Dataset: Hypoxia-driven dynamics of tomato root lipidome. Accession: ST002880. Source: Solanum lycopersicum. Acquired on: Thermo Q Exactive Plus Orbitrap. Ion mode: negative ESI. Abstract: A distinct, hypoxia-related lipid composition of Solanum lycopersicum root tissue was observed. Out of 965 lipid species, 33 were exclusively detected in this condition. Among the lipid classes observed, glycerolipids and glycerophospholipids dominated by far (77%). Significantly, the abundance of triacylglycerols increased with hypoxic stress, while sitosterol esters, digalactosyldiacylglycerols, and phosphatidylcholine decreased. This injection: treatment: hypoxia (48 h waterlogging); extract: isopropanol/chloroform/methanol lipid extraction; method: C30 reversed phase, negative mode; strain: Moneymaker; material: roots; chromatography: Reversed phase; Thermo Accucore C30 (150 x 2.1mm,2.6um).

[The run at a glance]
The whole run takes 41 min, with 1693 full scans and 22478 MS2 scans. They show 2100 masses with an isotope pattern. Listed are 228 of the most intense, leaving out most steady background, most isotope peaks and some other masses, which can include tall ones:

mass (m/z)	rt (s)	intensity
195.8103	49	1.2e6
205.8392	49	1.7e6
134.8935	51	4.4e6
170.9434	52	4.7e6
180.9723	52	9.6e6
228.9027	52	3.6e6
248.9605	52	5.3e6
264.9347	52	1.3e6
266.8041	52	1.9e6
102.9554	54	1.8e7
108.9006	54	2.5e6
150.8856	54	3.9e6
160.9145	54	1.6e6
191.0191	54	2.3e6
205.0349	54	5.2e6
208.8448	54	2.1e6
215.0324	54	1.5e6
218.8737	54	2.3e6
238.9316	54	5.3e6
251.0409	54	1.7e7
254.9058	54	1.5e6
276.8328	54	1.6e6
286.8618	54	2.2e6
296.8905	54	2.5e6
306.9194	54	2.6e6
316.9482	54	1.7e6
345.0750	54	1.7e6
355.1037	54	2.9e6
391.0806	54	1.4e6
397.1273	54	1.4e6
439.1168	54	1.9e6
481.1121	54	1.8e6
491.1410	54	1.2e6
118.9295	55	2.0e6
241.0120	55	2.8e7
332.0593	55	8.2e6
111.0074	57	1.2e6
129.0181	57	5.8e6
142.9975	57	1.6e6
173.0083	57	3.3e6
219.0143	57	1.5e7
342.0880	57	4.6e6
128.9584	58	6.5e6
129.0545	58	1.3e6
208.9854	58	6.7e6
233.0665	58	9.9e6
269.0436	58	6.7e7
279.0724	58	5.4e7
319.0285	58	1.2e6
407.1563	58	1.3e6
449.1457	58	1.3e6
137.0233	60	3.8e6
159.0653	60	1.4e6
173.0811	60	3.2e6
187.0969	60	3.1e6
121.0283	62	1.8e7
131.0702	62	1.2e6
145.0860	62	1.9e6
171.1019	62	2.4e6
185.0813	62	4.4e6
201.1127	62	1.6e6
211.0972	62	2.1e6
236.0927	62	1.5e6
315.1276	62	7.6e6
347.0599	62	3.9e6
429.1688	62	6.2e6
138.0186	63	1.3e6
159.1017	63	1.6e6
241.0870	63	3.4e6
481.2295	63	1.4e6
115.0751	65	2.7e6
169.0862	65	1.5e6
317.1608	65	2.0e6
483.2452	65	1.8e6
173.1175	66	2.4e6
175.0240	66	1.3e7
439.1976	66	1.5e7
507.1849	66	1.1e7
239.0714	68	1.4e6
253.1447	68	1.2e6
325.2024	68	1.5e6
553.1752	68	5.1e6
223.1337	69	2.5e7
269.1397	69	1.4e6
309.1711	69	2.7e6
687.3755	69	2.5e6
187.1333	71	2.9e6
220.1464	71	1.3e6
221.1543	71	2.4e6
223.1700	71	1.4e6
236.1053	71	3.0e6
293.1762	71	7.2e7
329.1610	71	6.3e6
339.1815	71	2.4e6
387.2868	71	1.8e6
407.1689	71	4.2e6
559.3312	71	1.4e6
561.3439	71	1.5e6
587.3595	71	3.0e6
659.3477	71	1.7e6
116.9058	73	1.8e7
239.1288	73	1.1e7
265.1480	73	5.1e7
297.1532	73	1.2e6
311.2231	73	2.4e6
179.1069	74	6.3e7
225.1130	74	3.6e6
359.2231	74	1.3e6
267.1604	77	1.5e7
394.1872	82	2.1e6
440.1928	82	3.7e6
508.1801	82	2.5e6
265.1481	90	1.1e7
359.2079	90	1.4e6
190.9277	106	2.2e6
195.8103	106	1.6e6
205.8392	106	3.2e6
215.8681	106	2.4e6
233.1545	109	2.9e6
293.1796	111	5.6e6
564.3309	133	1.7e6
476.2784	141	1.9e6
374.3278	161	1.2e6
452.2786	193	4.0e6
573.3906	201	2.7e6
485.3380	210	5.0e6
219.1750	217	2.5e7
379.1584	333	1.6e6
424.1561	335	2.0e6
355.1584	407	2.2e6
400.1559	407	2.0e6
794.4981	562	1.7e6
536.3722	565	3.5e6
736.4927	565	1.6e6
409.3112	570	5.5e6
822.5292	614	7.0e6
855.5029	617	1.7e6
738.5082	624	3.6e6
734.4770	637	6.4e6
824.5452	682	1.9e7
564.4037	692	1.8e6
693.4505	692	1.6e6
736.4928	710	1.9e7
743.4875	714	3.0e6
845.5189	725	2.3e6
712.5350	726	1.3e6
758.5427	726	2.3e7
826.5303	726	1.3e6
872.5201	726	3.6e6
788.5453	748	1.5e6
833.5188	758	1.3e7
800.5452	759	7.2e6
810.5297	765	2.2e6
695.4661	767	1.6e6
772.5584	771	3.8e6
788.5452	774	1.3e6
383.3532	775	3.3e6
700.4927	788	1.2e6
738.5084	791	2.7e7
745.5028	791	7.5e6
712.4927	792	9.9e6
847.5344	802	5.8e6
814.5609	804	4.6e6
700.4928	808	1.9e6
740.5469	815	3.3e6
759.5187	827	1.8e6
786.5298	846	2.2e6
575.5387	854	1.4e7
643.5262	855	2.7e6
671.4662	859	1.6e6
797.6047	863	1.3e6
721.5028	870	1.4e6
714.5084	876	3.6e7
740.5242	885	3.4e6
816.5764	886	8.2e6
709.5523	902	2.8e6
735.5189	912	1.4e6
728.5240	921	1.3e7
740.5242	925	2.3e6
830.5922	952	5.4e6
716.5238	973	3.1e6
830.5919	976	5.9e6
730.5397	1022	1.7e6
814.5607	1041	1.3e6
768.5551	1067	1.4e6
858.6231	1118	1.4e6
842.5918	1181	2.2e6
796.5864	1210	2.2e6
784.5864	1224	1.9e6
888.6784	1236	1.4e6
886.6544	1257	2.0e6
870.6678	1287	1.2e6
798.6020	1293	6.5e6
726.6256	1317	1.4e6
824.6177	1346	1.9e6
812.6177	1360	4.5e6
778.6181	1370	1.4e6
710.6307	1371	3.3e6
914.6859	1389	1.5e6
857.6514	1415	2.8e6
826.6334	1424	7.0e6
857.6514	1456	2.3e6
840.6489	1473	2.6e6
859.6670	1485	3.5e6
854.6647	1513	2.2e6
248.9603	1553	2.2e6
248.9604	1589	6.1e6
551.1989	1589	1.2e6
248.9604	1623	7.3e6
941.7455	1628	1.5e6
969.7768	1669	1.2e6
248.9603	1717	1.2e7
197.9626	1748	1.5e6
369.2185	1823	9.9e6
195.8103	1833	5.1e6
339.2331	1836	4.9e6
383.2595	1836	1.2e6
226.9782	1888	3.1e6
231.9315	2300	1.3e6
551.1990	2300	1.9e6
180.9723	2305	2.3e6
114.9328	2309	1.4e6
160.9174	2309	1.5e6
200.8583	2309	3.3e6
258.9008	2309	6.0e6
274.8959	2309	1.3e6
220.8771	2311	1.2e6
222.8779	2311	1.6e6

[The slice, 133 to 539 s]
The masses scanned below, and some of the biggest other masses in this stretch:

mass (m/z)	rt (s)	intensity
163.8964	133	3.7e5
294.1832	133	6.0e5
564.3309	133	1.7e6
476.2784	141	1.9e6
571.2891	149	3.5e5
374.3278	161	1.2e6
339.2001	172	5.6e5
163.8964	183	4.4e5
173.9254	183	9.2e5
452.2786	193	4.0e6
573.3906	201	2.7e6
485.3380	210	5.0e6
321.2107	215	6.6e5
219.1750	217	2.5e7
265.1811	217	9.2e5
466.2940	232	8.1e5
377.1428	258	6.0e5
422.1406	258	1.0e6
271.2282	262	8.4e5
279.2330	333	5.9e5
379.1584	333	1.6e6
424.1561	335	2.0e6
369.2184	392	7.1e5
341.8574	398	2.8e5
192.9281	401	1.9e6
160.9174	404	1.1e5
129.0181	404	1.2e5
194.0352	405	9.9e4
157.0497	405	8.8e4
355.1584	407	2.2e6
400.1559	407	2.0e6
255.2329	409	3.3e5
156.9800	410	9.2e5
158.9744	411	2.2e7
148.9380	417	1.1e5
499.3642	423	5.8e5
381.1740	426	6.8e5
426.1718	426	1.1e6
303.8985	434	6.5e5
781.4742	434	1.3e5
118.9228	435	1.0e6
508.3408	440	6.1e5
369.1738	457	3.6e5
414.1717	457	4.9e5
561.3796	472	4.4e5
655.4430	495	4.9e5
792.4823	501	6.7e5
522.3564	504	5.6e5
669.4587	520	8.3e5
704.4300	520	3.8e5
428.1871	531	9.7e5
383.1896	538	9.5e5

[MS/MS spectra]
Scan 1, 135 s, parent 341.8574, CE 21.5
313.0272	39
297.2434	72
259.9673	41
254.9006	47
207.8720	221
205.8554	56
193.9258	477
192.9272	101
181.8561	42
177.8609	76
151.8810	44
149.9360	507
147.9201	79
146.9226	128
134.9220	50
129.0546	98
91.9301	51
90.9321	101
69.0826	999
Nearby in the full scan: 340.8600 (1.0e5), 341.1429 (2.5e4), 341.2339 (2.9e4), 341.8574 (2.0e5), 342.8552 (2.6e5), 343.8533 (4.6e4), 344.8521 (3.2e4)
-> Likely inorganic or metal-containing ion. (p = 0.80)

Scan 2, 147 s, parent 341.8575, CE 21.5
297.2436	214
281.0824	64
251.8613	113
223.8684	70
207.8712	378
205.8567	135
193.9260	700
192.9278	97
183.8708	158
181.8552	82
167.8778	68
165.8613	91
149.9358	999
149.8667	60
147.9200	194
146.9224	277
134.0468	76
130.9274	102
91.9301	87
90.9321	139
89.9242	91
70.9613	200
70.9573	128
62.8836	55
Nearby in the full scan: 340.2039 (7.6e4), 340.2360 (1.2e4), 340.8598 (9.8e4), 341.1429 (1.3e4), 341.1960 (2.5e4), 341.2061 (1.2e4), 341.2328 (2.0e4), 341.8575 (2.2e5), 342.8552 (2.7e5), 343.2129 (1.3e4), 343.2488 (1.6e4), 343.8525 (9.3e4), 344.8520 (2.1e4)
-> Likely inorganic or metal-containing ion. (p = 0.80)

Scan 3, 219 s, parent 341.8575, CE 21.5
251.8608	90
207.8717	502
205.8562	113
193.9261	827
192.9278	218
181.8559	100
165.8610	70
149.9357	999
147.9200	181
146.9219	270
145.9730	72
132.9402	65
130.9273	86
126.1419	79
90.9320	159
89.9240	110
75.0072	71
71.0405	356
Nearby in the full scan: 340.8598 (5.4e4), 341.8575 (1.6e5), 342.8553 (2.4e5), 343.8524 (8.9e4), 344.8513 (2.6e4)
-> Likely inorganic or metal-containing ion. (p = 0.80)

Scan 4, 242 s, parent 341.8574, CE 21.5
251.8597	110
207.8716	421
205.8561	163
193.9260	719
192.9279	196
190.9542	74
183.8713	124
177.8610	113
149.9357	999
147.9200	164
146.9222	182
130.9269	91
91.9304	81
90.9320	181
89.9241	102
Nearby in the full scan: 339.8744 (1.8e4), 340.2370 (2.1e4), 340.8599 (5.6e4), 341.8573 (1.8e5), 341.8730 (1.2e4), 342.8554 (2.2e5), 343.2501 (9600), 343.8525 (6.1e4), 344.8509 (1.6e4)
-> Likely inorganic or metal-containing ion. (p = 0.80)

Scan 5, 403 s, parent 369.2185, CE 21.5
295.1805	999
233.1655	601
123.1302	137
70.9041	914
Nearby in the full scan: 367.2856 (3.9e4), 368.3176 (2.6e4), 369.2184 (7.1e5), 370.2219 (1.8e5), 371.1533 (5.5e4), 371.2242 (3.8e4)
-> Assigned product ions: 295.1805 C19H23N2O-, 233.1655 C14H21N2O-. Tentative composition C22H29N2O3-. (p = 0.59)

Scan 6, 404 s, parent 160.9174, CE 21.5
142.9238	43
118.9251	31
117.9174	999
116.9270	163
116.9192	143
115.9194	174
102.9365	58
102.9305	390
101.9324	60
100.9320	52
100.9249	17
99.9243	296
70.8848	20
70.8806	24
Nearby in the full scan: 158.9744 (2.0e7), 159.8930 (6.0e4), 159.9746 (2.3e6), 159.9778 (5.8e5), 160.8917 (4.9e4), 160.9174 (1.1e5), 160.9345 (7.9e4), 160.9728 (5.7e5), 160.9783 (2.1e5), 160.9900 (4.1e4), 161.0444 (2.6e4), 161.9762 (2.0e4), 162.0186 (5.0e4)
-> Likely inorganic or metal-containing ion. (p = 0.80) The spectrum may be mixed.

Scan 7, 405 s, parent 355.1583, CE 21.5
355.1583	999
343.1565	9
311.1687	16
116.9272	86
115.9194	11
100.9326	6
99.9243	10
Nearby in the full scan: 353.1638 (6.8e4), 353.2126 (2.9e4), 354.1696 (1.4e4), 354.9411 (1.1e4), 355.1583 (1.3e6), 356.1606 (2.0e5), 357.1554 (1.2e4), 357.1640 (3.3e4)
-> Likely iron adduct ion: FeC17H31O4-. (p = 0.54)

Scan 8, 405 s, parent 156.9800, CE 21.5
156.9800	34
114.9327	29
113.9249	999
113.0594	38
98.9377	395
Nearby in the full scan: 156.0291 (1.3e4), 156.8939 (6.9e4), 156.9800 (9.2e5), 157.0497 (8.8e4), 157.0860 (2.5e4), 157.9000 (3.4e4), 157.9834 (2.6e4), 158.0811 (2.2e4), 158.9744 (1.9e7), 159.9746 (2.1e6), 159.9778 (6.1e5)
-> Likely inorganic or metal-containing ion. (p = 0.80)

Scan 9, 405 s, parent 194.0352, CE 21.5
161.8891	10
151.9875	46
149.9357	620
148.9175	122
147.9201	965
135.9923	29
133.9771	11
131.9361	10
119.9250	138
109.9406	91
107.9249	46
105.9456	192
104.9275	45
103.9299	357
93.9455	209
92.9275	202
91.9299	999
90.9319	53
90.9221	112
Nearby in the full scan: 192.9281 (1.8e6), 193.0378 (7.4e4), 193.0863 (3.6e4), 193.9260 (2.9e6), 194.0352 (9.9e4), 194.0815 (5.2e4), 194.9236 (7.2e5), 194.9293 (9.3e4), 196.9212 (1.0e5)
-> Likely inorganic or metal-containing ion. (p = 0.80) The spectrum may be mixed.

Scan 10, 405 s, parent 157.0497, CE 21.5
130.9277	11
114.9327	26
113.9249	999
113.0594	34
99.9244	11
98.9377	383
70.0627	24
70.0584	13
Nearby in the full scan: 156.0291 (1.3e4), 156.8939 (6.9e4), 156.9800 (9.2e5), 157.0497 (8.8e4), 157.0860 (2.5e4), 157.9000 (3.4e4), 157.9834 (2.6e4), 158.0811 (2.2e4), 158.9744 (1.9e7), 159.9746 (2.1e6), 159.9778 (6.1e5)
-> Likely inorganic or metal-containing ion. (p = 0.80) The spectrum may be mixed.

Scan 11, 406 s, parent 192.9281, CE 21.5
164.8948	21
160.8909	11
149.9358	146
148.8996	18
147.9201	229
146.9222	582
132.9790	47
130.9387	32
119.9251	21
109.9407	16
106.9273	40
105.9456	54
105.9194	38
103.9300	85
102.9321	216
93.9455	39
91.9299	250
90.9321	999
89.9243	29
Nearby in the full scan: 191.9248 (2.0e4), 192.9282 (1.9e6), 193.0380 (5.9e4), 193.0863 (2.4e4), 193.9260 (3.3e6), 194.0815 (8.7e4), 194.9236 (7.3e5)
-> Likely inorganic or metal-containing ion. (p = 0.80)

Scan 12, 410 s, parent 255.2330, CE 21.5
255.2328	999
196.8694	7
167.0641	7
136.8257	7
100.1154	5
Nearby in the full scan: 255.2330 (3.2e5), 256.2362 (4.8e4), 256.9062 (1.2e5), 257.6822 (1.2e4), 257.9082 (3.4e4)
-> Tentative composition C16H31O2-.

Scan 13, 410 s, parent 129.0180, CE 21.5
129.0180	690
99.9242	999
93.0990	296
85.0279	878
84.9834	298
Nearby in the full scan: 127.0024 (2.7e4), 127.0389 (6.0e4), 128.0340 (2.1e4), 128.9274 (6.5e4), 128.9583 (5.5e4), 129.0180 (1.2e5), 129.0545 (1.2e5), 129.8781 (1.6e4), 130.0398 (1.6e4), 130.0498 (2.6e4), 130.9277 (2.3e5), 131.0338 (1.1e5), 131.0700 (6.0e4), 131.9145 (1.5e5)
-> Likely inorganic or metal-containing ion. A better scan would help confirm this. (p = 0.78) The spectrum may be mixed.

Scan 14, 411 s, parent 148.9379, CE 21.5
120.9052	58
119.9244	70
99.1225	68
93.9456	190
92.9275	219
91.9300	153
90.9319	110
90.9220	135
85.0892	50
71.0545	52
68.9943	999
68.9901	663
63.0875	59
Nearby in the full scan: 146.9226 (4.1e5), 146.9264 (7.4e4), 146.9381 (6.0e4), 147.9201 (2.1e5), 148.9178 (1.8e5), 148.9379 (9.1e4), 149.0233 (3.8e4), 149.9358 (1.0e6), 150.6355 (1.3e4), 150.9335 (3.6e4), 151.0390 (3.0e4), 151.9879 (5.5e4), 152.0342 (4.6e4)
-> Likely inorganic or metal-containing ion. A better scan would help confirm this. (p = 0.78) The spectrum may be mixed.

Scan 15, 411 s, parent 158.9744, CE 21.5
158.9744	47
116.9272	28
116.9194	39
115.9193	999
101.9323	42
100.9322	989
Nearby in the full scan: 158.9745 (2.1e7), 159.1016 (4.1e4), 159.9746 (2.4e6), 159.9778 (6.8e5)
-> Likely inorganic or metal-containing ion. (p = 0.80)

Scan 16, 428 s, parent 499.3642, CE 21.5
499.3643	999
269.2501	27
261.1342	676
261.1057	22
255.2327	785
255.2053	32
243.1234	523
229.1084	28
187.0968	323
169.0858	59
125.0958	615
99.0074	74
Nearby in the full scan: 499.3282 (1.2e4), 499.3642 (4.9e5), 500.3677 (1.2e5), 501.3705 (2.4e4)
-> Fragments: 261.1342 C12H21O6-, 255.2327 C16H31O2-, 243.1234 C12H19O5-. Ion formula C28H51O7-; adduct and structure open. (p = 1.00) Likely class: Glycerolipids.

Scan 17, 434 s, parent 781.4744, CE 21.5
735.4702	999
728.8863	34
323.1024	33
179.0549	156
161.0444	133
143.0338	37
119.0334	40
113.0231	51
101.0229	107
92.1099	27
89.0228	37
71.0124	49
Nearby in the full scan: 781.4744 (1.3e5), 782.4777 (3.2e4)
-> Ion formula C42H69O13-; adduct and structure open. (p = 0.98) Likely class: Steroids and steroid derivatives.

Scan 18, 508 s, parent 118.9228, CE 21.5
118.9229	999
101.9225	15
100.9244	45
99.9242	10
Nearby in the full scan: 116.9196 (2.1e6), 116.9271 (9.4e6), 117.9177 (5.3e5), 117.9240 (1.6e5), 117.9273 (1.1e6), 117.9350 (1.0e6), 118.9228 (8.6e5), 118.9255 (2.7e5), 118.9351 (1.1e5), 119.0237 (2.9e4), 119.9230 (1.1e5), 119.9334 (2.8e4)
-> Likely inorganic or metal-containing ion. (p = 0.80)

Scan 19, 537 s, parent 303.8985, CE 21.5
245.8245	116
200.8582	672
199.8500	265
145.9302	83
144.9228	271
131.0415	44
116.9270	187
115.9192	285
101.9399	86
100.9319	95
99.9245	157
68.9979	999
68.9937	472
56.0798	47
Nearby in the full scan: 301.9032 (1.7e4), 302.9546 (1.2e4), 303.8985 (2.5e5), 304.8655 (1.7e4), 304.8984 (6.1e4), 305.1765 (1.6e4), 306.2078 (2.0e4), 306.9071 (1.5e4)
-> Likely inorganic or metal-containing ion. (p = 0.80)

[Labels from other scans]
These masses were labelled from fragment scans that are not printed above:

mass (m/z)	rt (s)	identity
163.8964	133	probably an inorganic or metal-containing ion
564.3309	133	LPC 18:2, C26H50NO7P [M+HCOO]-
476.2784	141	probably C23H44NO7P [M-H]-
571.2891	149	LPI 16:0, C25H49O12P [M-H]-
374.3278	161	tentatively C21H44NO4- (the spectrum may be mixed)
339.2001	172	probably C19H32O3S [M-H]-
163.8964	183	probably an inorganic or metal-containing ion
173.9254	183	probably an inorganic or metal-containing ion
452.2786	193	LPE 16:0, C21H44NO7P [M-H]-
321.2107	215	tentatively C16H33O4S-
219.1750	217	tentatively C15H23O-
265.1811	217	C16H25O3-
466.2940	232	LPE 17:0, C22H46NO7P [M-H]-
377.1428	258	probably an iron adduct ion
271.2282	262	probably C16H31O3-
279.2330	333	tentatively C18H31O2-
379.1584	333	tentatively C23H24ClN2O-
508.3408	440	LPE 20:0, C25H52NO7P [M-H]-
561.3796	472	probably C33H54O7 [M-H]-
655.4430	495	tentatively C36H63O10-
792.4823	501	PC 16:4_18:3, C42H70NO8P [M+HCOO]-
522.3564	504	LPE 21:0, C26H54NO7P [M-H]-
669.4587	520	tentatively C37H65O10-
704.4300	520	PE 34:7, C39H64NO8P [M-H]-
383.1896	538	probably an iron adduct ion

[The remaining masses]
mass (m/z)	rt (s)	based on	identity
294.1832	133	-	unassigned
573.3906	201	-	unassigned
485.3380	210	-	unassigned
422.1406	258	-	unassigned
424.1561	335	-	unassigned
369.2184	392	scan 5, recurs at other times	tentatively C22H29N2O3- (perhaps background, or a peak's tail)
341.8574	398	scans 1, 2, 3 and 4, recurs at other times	probably an inorganic or metal-containing ion (perhaps background, or a peak's tail)
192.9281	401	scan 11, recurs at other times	probably an inorganic or metal-containing ion (perhaps background, or a peak's tail)
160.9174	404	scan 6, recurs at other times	probably an inorganic or metal-containing ion (perhaps background, or a peak's tail)
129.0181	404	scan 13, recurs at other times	probably an inorganic or metal-containing ion (perhaps background, or a peak's tail)
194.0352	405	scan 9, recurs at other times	probably an inorganic or metal-containing ion (perhaps background, or a peak's tail)
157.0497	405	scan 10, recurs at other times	probably an inorganic or metal-containing ion (perhaps background, or a peak's tail)
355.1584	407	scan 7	probably an iron adduct ion
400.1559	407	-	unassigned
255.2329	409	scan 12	tentatively C16H31O2-
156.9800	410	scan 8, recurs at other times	probably an inorganic or metal-containing ion (perhaps background, or a peak's tail)
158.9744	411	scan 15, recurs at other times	probably an inorganic or metal-containing ion (perhaps background, or a peak's tail)
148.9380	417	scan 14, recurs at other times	probably an inorganic or metal-containing ion (perhaps background, or a peak's tail)
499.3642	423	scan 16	C28H51O7-
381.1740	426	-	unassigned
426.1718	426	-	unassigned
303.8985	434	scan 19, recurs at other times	probably an inorganic or metal-containing ion (perhaps background, or a peak's tail)
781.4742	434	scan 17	C42H69O13-
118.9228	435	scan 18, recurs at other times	probably an inorganic or metal-containing ion (perhaps background, or a peak's tail)
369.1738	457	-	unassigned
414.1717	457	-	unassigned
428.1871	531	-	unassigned